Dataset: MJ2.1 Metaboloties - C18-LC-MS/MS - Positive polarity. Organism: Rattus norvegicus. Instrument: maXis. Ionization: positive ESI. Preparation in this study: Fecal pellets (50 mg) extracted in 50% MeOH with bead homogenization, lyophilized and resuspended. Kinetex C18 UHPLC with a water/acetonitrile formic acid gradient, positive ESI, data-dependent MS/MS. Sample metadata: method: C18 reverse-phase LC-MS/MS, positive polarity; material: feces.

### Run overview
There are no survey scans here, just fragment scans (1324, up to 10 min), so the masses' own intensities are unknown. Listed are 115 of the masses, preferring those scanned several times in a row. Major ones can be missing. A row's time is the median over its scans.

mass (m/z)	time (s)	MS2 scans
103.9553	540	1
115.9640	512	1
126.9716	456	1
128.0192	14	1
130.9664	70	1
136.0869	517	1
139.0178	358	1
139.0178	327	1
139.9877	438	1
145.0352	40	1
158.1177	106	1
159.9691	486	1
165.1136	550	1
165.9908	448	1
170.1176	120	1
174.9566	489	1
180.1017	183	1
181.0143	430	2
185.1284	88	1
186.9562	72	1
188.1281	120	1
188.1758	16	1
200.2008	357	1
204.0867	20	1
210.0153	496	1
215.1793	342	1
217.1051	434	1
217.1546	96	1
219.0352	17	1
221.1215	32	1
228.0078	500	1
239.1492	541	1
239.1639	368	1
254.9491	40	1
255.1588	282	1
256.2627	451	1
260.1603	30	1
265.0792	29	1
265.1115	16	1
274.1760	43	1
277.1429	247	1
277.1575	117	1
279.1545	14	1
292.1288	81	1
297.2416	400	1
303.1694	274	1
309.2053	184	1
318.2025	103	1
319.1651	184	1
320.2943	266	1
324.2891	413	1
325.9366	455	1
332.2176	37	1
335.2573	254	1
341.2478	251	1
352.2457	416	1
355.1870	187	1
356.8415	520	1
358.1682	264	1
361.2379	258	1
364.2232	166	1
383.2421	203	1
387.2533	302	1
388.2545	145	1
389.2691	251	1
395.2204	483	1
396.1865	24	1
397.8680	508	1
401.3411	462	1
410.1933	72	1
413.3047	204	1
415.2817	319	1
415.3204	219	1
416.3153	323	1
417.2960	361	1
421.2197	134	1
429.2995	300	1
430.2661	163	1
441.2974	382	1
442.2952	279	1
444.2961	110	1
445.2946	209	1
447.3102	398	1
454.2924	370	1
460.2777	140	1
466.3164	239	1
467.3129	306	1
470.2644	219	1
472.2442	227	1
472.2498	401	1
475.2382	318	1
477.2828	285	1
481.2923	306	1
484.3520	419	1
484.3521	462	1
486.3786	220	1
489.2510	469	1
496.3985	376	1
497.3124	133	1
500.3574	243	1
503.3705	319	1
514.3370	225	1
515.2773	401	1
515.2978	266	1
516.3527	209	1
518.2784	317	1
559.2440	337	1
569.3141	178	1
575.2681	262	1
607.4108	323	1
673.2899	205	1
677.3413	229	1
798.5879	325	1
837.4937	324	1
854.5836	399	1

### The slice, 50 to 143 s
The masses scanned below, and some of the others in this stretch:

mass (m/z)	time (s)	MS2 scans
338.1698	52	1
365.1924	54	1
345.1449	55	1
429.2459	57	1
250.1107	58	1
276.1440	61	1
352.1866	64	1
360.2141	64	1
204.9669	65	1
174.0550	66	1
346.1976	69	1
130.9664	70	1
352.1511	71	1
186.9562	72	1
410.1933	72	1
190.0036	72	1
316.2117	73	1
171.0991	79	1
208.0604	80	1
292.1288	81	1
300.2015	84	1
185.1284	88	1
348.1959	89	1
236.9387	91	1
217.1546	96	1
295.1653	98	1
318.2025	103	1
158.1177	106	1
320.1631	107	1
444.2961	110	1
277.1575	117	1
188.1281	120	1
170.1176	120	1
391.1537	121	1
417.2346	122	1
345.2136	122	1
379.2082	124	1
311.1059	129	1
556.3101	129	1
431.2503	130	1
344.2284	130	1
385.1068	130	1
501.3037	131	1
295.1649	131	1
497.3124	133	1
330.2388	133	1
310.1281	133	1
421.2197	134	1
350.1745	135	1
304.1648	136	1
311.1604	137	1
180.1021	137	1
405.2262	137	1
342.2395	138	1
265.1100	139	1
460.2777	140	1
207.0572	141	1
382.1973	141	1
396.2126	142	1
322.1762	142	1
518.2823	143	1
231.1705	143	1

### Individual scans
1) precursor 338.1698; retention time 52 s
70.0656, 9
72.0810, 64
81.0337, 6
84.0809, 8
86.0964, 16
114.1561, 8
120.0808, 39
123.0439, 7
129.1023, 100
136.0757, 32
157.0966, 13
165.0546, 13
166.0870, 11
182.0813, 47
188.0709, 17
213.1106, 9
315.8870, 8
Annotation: Likely formula C16H23N3O5 ([M+H]+, ion C16H24N3O5+).
Structure candidates for C16H23N3O5 [M+H]+, most likely first: Gly-Val-Tyr, CC(C)C(NC(=O)CN)C(=O)NC(Cc1ccc(O)cc1)C(=O)O, p=0.19; Val-Gly-Tyr, CC(C)C(N)C(=O)NCC(=O)NC(Cc1ccc(O)cc1)C(=O)O, p=0.04; none of these, p=0.77
Annotated peaks: 188.0709: C11H10NO2+; 182.0813: C9H12NO3+; 166.0870: C9H12NO2+; 165.0546: C9H9O3+; 157.0966: C7H13N2O2+; 136.0757: C8H10NO+; 129.1023: C6H13N2O+; 123.0439: C7H7O2+; 120.0808: C8H10N+; 86.0964: C5H12N+; 84.0809: C5H10N+; 81.0337: C5H5O+; 72.0810: C4H10N+; 70.0656: C4H8N+

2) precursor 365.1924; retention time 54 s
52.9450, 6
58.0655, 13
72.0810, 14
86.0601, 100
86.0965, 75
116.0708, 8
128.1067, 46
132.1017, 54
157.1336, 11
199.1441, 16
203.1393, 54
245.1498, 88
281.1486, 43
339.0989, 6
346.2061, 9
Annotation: Likely formula C15H28N2O8 ([M+H]+, ion C15H29N2O8+). Likely class: Carboxylic acids and derivatives.
Annotated peaks: 281.1486: C14H21N2O4+; 245.1498: C11H21N2O4+; 203.1393: C9H19N2O3+; 199.1441: C10H19N2O2+; 157.1336: C8H17N2O+; 132.1017: C6H14NO2+; 128.1067: C7H14NO+; 116.0708: C5H10NO2+; 86.0965: C5H12N+; 86.0601: C4H8NO+; 72.0810: C4H10N+; 58.0655: C3H8N+

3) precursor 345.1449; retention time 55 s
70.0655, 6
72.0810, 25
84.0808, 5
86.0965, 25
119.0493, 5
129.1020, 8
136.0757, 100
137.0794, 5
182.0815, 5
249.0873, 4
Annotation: [M+H]+ of C18H20N2O5; probably Tyr-Tyr, NC(Cc1ccc(O)cc1)C(=O)NC(Cc1ccc(O)cc1)C(=O)O or a near isomer. Likely class: Carboxylic acids and derivatives.
Annotated peaks: 249.0873: C12H13N2O4+; 182.0815: C9H12NO3+; 136.0757: C8H10NO+; 129.1020: C6H13N2O+; 119.0493: C8H7O+; 86.0965: C5H12N+; 84.0808: C5H10N+; 72.0810: C4H10N+; 70.0655: C4H8N+

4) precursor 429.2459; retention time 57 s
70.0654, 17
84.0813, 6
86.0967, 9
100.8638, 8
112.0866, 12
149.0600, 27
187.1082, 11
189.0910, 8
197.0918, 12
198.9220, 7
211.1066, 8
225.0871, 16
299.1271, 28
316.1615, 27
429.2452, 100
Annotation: Ion formula probably C18H33N6O6+. This scan alone may not settle the call.
Annotated peaks: 429.2452: C18H33N6O6+ (precursor); 316.1615: C12H22N5O5+; 299.1271: C16H17N3O3+•; 225.0871: C10H13N2O4+; 211.1066: C8H13N5O2+•; 197.0918: C9H13N2O3+; 189.0910: C12H13O2+; 187.1082: C8H15N2O3+; 149.0600: C9H9O2+; 112.0866: C5H10N3+; 86.0967: C5H12N+; 84.0813: C5H10N+; 70.0654: C4H8N+

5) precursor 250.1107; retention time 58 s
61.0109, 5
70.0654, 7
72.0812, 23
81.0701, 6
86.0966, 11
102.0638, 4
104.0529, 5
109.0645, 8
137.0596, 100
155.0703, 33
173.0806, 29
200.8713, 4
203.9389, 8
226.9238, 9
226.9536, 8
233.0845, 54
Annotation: Ion formula C10H20NO4S+; adduct and structure open.
Annotated peaks: 233.0845: C10H17O4S+; 173.0806: C8H13O4+; 155.0703: C8H11O3+; 137.0596: C8H9O2+; 109.0645: C7H9O+; 81.0701: C6H9+; 61.0109: C2H5S+

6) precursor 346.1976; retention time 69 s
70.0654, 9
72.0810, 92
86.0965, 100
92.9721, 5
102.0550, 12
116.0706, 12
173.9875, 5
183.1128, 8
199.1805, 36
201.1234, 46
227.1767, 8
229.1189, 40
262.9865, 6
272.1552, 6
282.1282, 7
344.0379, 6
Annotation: Likely formula C15H27N3O6 ([M+H]+, ion C15H28N3O6+).
Structure candidates for C15H27N3O6 [M+H]+, most likely first: Val-Glu-Val, CC(C)C(N)C(=O)NC(CCC(=O)O)C(=O)NC(C(=O)O)C(C)C, p=0.28; Glu-Val-Val, CC(C)C(NC(=O)C(NC(=O)C(N)CCC(=O)O)C(C)C)C(=O)O, p=0.10; none of these, p=0.62
Annotated peaks: 229.1189: C10H17N2O4+; 227.1767: C12H23N2O2+; 201.1234: C9H17N2O3+; 199.1805: C11H23N2O+; 183.1128: C9H15N2O2+; 116.0706: C5H10NO2+; 102.0550: C4H8NO2+; 86.0965: C5H12N+; 72.0810: C4H10N+; 70.0654: C4H8N+

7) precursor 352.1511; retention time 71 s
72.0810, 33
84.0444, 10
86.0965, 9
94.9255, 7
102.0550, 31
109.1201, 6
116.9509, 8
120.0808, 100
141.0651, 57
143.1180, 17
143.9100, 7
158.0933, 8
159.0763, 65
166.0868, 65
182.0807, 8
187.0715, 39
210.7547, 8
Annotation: Tentatively Gly-Glu-Phe, NCC(=O)NC(CCC(=O)O)C(=O)NC(Cc1ccccc1)C(=O)O or a related isomer (C16H21N3O6, [M+H]+). Likely class: Carboxylic acids and derivatives.
Annotated peaks: 187.0715: C7H11N2O4+; 182.0807: C9H12NO3+; 166.0868: C9H12NO2+; 159.0763: C6H11N2O3+; 158.0933: C6H12N3O2+; 143.1180: C7H15N2O+; 141.0651: C6H9N2O2+; 120.0808: C8H10N+; 102.0550: C4H8NO2+; 86.0965: C5H12N+; 84.0444: C4H6NO+; 72.0810: C4H10N+

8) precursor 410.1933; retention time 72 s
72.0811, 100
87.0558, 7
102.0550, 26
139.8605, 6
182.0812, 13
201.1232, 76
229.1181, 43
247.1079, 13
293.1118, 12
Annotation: Likely formula C19H27N3O7 ([M+H]+, ion C19H28N3O7+). Likely class: Polypeptides.
Structure candidates for C19H27N3O7 [M+H]+, most likely first: Val-Glu-Tyr, CC(C)C(N)C(=O)NC(CCC(=O)O)C(=O)NC(Cc1ccc(O)cc1)C(=O)O, p=0.44; Glu-Val-Tyr, CC(C)C(NC(=O)C(N)CCC(=O)O)C(=O)NC(Cc1ccc(O)cc1)C(=O)O, p=0.05; none of these, p=0.51
Annotated peaks: 293.1118: C14H17N2O5+; 247.1079: C13H15N2O3+; 229.1181: C10H17N2O4+; 201.1232: C9H17N2O3+; 182.0812: C9H12NO3+; 102.0550: C4H8NO2+; 87.0558: C3H7N2O+; 72.0811: C4H10N+

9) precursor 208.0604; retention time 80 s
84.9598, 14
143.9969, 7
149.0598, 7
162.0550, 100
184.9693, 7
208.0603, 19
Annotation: Likely formula C10H9NO4 ([M+H]+, ion C10H10NO4+).
Annotated peaks: 208.0603: C10H10NO4+ (precursor); 162.0550: C9H8NO2+; 149.0598: C9H9O2+

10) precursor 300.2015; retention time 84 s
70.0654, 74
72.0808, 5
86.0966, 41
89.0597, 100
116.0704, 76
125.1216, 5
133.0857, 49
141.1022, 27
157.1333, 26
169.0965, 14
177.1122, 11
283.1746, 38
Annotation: Ion formula C12H30NO7+; adduct and structure open. Likely class: Organooxygen compounds.
Annotated peaks: 283.1746: C12H27O7+; 133.0857: C6H13O3+; 89.0597: C4H9O2+

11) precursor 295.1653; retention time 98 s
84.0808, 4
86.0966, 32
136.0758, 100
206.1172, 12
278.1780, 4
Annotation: [M+H]+ of C15H22N2O4: H-Tyr-Ile-OH, CCC(C)C(NC(=O)C(N)Cc1ccc(O)cc1)C(=O)O, or an isomer much like it. Likely class: Carboxylic acids and derivatives.
Structure candidates for C15H22N2O4 [M+H]+, most likely first: H-Tyr-Ile-OH, CCC(C)C(NC(=O)C(N)Cc1ccc(O)cc1)C(=O)O, p=0.08; H-Tyr-Leu-OH, CC(C)CC(NC(=O)C(N)Cc1ccc(O)cc1)C(=O)O, p=0.08; none of these, p=0.84
Annotated peaks: 206.1172: C12H16NO2+; 136.0758: C8H10NO+; 86.0966: C5H12N+; 84.0808: C5H10N+

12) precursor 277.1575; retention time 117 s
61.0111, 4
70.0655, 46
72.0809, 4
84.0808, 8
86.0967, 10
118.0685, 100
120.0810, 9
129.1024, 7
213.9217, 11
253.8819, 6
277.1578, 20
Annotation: Likely formula C12H24N2O3S ([M+H]+, ion C12H25N2O3S+). Likely class: Carboxylic acids and derivatives.
Annotated peaks: 277.1578: C12H25N2O3S+ (precursor); 129.1024: C6H13N2O+; 120.0810: C8H10N+; 118.0685: C5H12NS+; 86.0967: C5H12N+; 84.0808: C5H10N+; 72.0809: C4H10N+; 70.0655: C4H8N+; 61.0111: C2H5S+

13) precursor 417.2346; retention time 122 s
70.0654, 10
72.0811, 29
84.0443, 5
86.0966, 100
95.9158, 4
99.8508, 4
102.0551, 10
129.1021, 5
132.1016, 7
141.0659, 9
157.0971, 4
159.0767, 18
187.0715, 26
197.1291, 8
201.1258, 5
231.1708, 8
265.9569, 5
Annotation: Likely formula C18H32N4O7 ([M+H]+, ion C18H33N4O7+).
Annotated peaks: 231.1708: C11H23N2O3+; 197.1291: C10H17N2O2+; 187.0715: C7H11N2O4+; 159.0767: C6H11N2O3+; 157.0971: C7H13N2O2+; 141.0659: C6H9N2O2+; 132.1016: C6H14NO2+; 129.1021: C6H13N2O+; 102.0551: C4H8NO2+; 86.0966: C5H12N+; 84.0443: C4H6NO+; 72.0811: C4H10N+; 70.0654: C4H8N+

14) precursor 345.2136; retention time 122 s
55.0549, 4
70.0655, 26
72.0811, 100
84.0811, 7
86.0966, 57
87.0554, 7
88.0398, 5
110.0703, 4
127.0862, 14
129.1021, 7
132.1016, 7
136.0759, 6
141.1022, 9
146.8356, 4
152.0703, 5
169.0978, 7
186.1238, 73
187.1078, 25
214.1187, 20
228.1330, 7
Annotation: Likely formula C15H28N4O5 ([M+H]+, ion C15H29N4O5+).
Structure candidates for C15H28N4O5 [M+H]+, most likely first: Asn-Val-Ile, CCC(C)C(NC(=O)C(NC(=O)C(N)CC(N)=O)C(C)C)C(=O)O, p=0.11; Asn-Val-Leu, CC(C)CC(NC(=O)C(NC(=O)C(N)CC(N)=O)C(C)C)C(=O)O, p=0.05; none of these, p=0.84
Annotated peaks: 214.1187: C9H16N3O3+; 187.1078: C8H15N2O3+; 186.1238: C8H16N3O2+; 169.0978: C8H13N2O2+; 152.0703: C8H10NO2+; 141.1022: C7H13N2O+; 136.0759: C8H10NO+; 132.1016: C6H14NO2+; 129.1021: C6H13N2O+; 127.0862: C6H11N2O+; 110.0703: C5H8N3+; 88.0398: C3H6NO2+; 87.0554: C3H7N2O+; 86.0966: C5H12N+; 84.0811: C5H10N+; 72.0811: C4H10N+; 70.0655: C4H8N+; 55.0549: C4H7+

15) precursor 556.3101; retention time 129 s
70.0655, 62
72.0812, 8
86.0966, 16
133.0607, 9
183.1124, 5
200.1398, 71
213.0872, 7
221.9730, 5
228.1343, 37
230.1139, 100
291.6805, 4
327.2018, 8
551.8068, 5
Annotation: Likely formula C24H41N7O8 ([M+H]+, ion C24H42N7O8+).
Structure candidates for C24H41N7O8 [M+H]+, most likely first: CCC(C)C(NC(=O)C(N)CC(N)=O)C(=O)NC(C(=O)N1CCCC1C(=O)NC(CC(N)=O)C(=O)O)C(C)C (in silico), p=0.12; CC(C)CC(NC(=O)C(N)CC(N)=O)C(=O)NC(C(=O)N1CCCC1C(=O)NC(CC(N)=O)C(=O)O)C(C)C (in silico), p=0.03; none of these, p=0.85
Annotated peaks: 228.1343: C10H18N3O3+; 213.0872: C9H13N2O4+; 200.1398: C9H18N3O2+; 183.1124: C9H15N2O2+; 133.0607: C4H9N2O3+; 86.0966: C5H12N+; 72.0812: C4H10N+; 70.0655: C4H8N+

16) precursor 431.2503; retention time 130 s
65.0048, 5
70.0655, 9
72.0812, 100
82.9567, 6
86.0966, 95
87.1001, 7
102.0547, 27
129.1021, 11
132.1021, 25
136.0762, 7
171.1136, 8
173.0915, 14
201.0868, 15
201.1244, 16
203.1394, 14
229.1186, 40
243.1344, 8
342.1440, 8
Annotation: Likely formula C19H34N4O7 ([M+H]+, ion C19H35N4O7+).
Annotated peaks: 243.1344: C11H19N2O4+; 229.1186: C10H17N2O4+; 203.1394: C9H19N2O3+; 201.1244: C9H17N2O3+; 201.0868: C8H13N2O4+; 173.0915: C7H13N2O3+; 171.1136: C8H15N2O2+; 136.0762: C8H10NO+; 132.1021: C6H14NO2+; 129.1021: C6H13N2O+; 102.0547: C4H8NO2+; 86.0966: C5H12N+; 72.0812: C4H10N+; 70.0655: C4H8N+

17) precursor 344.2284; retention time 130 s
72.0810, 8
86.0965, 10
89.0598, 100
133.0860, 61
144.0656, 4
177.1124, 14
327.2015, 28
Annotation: [M+NH4]+ of C14H30O8: heptaethylene glycol, OCCOCCOCCOCCOCCOCCOCCO. Likely class: Organooxygen compounds.
Structure candidates for C14H30O8 [M+NH4]+, most likely first: heptaethylene glycol, OCCOCCOCCOCCOCCOCCOCCO, p=0.95; none of these, p=0.05
Annotated peaks: 327.2015: C14H31O8+; 177.1124: C8H17O4+ (piece *CCOCCOCCOCCO); 133.0860: C6H13O3+ (piece *CCOCCOCCO); 89.0598: C4H9O2+ (piece *CCOCCO)

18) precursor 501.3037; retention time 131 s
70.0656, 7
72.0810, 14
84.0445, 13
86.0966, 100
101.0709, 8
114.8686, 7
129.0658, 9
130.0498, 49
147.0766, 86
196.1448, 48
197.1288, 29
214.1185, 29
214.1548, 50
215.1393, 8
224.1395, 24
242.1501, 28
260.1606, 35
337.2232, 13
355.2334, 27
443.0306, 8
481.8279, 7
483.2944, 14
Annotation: Likely formula C22H40N6O7 ([M+H]+, ion C22H41N6O7+). Likely class: Polypeptides.
Structure candidates for C22H40N6O7 [M+H]+, most likely first: CC(C)CC(NC(=O)C(N)CCC(N)=O)C(=O)NC(CC(C)C)C(=O)NC(CCC(N)=O)C(=O)O (in silico), p=0.11; CCC(C)C(NC(=O)C(N)CCC(N)=O)C(=O)NC(CC(C)C)C(=O)NC(CCC(N)=O)C(=O)O (in silico), p=0.04; none of these, p=0.85
Annotated peaks: 483.2944: C22H39N6O6+; 355.2334: C17H31N4O4+; 260.1606: C11H22N3O4+; 242.1501: C11H20N3O3+; 224.1395: C11H18N3O2+; 215.1393: C10H19N2O3+; 214.1548: C10H20N3O2+; 214.1185: C9H16N3O3+; 197.1288: C10H17N2O2+; 196.1448: C10H18N3O+; 147.0766: C5H11N2O3+; 130.0498: C5H8NO3+; 129.0658: C5H9N2O2+; 101.0709: C4H9N2O+; 86.0966: C5H12N+; 84.0445: C4H6NO+; 72.0810: C4H10N+; 70.0656: C4H8N+

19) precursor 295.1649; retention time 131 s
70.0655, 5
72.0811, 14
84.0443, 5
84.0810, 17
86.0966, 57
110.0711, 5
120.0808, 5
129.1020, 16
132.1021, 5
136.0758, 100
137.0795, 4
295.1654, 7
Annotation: [M+H]+ of C15H22N2O4: H-Leu-Tyr-OH, CC(C)CC(N)C(=O)NC(Cc1ccc(O)cc1)C(=O)O, or an isomer much like it. Likely class: Carboxylic acids and derivatives.
Structure candidates for C15H22N2O4 [M+H]+, most likely first: H-Leu-Tyr-OH, CC(C)CC(N)C(=O)NC(Cc1ccc(O)cc1)C(=O)O, p=0.45; Ile-Tyr, CCC(C)C(N)C(=O)NC(Cc1ccc(O)cc1)C(=O)O, p=0.07; none of these, p=0.48
Annotated peaks: 295.1654: C15H23N2O4+ (precursor); 136.0758: C8H10NO+; 132.1021: C6H14NO2+; 129.1020: C6H13N2O+; 120.0808: C8H10N+; 86.0966: C5H12N+; 84.0810: C5H10N+; 84.0443: C4H6NO+; 72.0811: C4H10N+; 70.0655: C4H8N+

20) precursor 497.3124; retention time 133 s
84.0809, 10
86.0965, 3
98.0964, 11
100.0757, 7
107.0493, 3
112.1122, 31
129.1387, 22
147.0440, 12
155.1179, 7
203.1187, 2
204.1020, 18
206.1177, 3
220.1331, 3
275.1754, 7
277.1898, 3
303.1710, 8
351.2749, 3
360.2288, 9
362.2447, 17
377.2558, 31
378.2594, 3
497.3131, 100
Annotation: Likely formula C28H40N4O4 ([M+H]+, ion C28H41N4O4+).
Structure candidates for C28H40N4O4 [M+H]+, most likely first: O=C1CC(c2ccc(O)cc2)NCCCNCCCCN(C(=O)CCc2ccc(O)cc2)CCCN1 (in silico), p=0.20; none of these, p=0.80
Annotated peaks: 497.3131: C28H41N4O4+ (precursor); 377.2558: C20H33N4O3+; 362.2447: C20H32N3O3+; 360.2288: C20H30N3O3+; 351.2749: C19H35N4O2+; 303.1710: C17H23N2O3+; 277.1898: C16H25N2O2+; 275.1754: C16H23N2O2+; 220.1331: C13H18NO2+; 206.1177: C12H16NO2+; 204.1020: C12H14NO2+; 203.1187: C12H15N2O+; 155.1179: C8H15N2O+; 147.0440: C9H7O2+; 129.1387: C7H17N2+; 112.1122: C7H14N+; 107.0493: C7H7O+; 100.0757: C5H10NO+; 98.0964: C6H12N+; 86.0965: C5H12N+; 84.0809: C5H10N+

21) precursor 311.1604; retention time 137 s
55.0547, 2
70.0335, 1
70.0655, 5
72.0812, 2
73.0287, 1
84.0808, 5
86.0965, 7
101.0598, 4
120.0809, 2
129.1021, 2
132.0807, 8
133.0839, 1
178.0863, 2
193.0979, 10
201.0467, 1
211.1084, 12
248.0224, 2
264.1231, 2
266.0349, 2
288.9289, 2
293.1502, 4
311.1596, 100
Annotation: C15H23N2O5+ fits the precursor's mass; [M+H]+ of C15H22N2O5. Structure not assigned.
Annotated peaks: 311.1596: C15H23N2O5+ (precursor); 293.1502: C15H21N2O4+; 264.1231: C14H18NO4+; 211.1084: C10H15N2O3+; 193.0979: C10H13N2O2+; 178.0863: C10H12NO2+; 132.0807: C9H10N+; 129.1021: C6H13N2O+; 120.0809: C8H10N+; 101.0598: C5H9O2+; 86.0965: C5H12N+; 84.0808: C5H10N+; 73.0287: C3H5O2+; 72.0812: C4H10N+; 70.0655: C4H8N+; 55.0547: C4H7+

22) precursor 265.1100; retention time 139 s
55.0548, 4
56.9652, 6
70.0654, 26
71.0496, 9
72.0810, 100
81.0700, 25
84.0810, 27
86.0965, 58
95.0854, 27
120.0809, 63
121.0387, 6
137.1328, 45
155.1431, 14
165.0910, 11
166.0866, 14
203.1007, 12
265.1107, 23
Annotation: Ion formula probably C14H18ClN2O+. This ion alone may not settle the call.
Annotated peaks: 265.1107: C14H18ClN2O+ (precursor); 137.1328: C10H17+; 121.0387: C6H5N2O+; 120.0809: C8H10N+; 95.0854: C7H11+; 86.0965: C5H12N+; 84.0810: C5H10N+; 81.0700: C6H9+; 72.0810: C4H10N+; 71.0496: C4H7O+; 70.0654: C4H8N+; 55.0548: C4H7+

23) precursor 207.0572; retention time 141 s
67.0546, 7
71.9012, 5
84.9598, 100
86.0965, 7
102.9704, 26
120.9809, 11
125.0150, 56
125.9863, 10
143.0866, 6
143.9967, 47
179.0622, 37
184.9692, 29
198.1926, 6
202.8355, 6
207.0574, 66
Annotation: Ion formula C12H12ClO+; adduct and structure open. This ion alone may not settle the call. Much of the strong signal is not assigned to this ion.

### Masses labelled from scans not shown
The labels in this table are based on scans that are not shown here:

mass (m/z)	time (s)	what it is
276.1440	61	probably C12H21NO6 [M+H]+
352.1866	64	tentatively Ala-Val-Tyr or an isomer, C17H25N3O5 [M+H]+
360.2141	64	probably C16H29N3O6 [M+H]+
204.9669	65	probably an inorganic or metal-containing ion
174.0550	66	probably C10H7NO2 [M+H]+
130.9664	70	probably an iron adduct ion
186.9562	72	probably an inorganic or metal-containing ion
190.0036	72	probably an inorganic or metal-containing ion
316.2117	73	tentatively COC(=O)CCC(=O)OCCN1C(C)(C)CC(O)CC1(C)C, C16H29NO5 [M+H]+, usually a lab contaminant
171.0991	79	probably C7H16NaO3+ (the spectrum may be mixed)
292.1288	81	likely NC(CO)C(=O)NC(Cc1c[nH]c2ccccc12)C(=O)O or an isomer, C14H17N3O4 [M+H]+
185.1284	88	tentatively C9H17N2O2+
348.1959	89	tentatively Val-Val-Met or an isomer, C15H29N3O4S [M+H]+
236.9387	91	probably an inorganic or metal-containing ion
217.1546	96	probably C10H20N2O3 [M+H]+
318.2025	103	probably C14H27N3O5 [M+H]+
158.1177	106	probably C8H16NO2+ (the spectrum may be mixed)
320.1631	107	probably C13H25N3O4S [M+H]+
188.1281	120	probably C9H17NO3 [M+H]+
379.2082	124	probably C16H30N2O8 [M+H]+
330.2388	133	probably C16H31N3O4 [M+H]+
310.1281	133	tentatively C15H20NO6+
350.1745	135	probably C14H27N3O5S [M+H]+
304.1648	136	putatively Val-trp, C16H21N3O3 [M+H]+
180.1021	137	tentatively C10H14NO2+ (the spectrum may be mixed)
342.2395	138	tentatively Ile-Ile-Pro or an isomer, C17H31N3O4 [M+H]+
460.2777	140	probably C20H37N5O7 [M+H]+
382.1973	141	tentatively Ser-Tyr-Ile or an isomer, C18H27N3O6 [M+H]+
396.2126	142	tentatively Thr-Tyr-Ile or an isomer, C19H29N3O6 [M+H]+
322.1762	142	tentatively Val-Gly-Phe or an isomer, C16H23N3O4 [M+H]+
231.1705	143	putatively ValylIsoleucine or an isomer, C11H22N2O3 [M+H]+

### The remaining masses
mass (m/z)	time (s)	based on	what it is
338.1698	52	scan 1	probably C16H23N3O5 [M+H]+
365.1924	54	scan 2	probably C15H28N2O8 [M+H]+
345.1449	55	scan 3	likely Tyr-Tyr or an isomer, C18H20N2O5 [M+H]+
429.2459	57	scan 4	tentatively C18H33N6O6+
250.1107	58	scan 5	C10H20NO4S+
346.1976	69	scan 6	probably C15H27N3O6 [M+H]+
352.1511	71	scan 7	tentatively Gly-Glu-Phe or an isomer, C16H21N3O6 [M+H]+
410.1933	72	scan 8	probably C19H27N3O7 [M+H]+
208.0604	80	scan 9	probably C10H9NO4 [M+H]+
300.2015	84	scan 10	C12H30NO7+
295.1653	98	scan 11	H-Tyr-Ile-OH or an isomer, C15H22N2O4 [M+H]+
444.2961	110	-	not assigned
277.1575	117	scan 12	probably C12H24N2O3S [M+H]+
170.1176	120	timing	probably [M+H-H2O]+ of the molecule that gives 188.1281 (C9H17NO3)
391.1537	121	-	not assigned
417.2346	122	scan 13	probably C18H32N4O7 [M+H]+
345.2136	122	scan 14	probably C15H28N4O5 [M+H]+
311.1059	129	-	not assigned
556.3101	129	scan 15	probably C24H41N7O8 [M+H]+
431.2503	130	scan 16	probably C19H34N4O7 [M+H]+
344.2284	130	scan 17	heptaethylene glycol, C14H30O8 [M+NH4]+, usually a lab contaminant
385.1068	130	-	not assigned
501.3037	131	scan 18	probably C22H40N6O7 [M+H]+
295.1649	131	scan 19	H-Leu-Tyr-OH or an isomer, C15H22N2O4 [M+H]+
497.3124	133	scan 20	probably C28H40N4O4 [M+H]+
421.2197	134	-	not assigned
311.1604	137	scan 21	probably C15H22N2O5 [M+H]+
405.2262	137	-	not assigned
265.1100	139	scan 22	tentatively C14H18ClN2O+
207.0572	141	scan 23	probably C12H12ClO+ (the spectrum may be mixed)
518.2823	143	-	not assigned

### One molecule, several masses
- At 120 s, 2 masses probably come from one molecule, C9H17NO3: 188.1281 [M+H]+ and 170.1176 [M+H-H2O]+.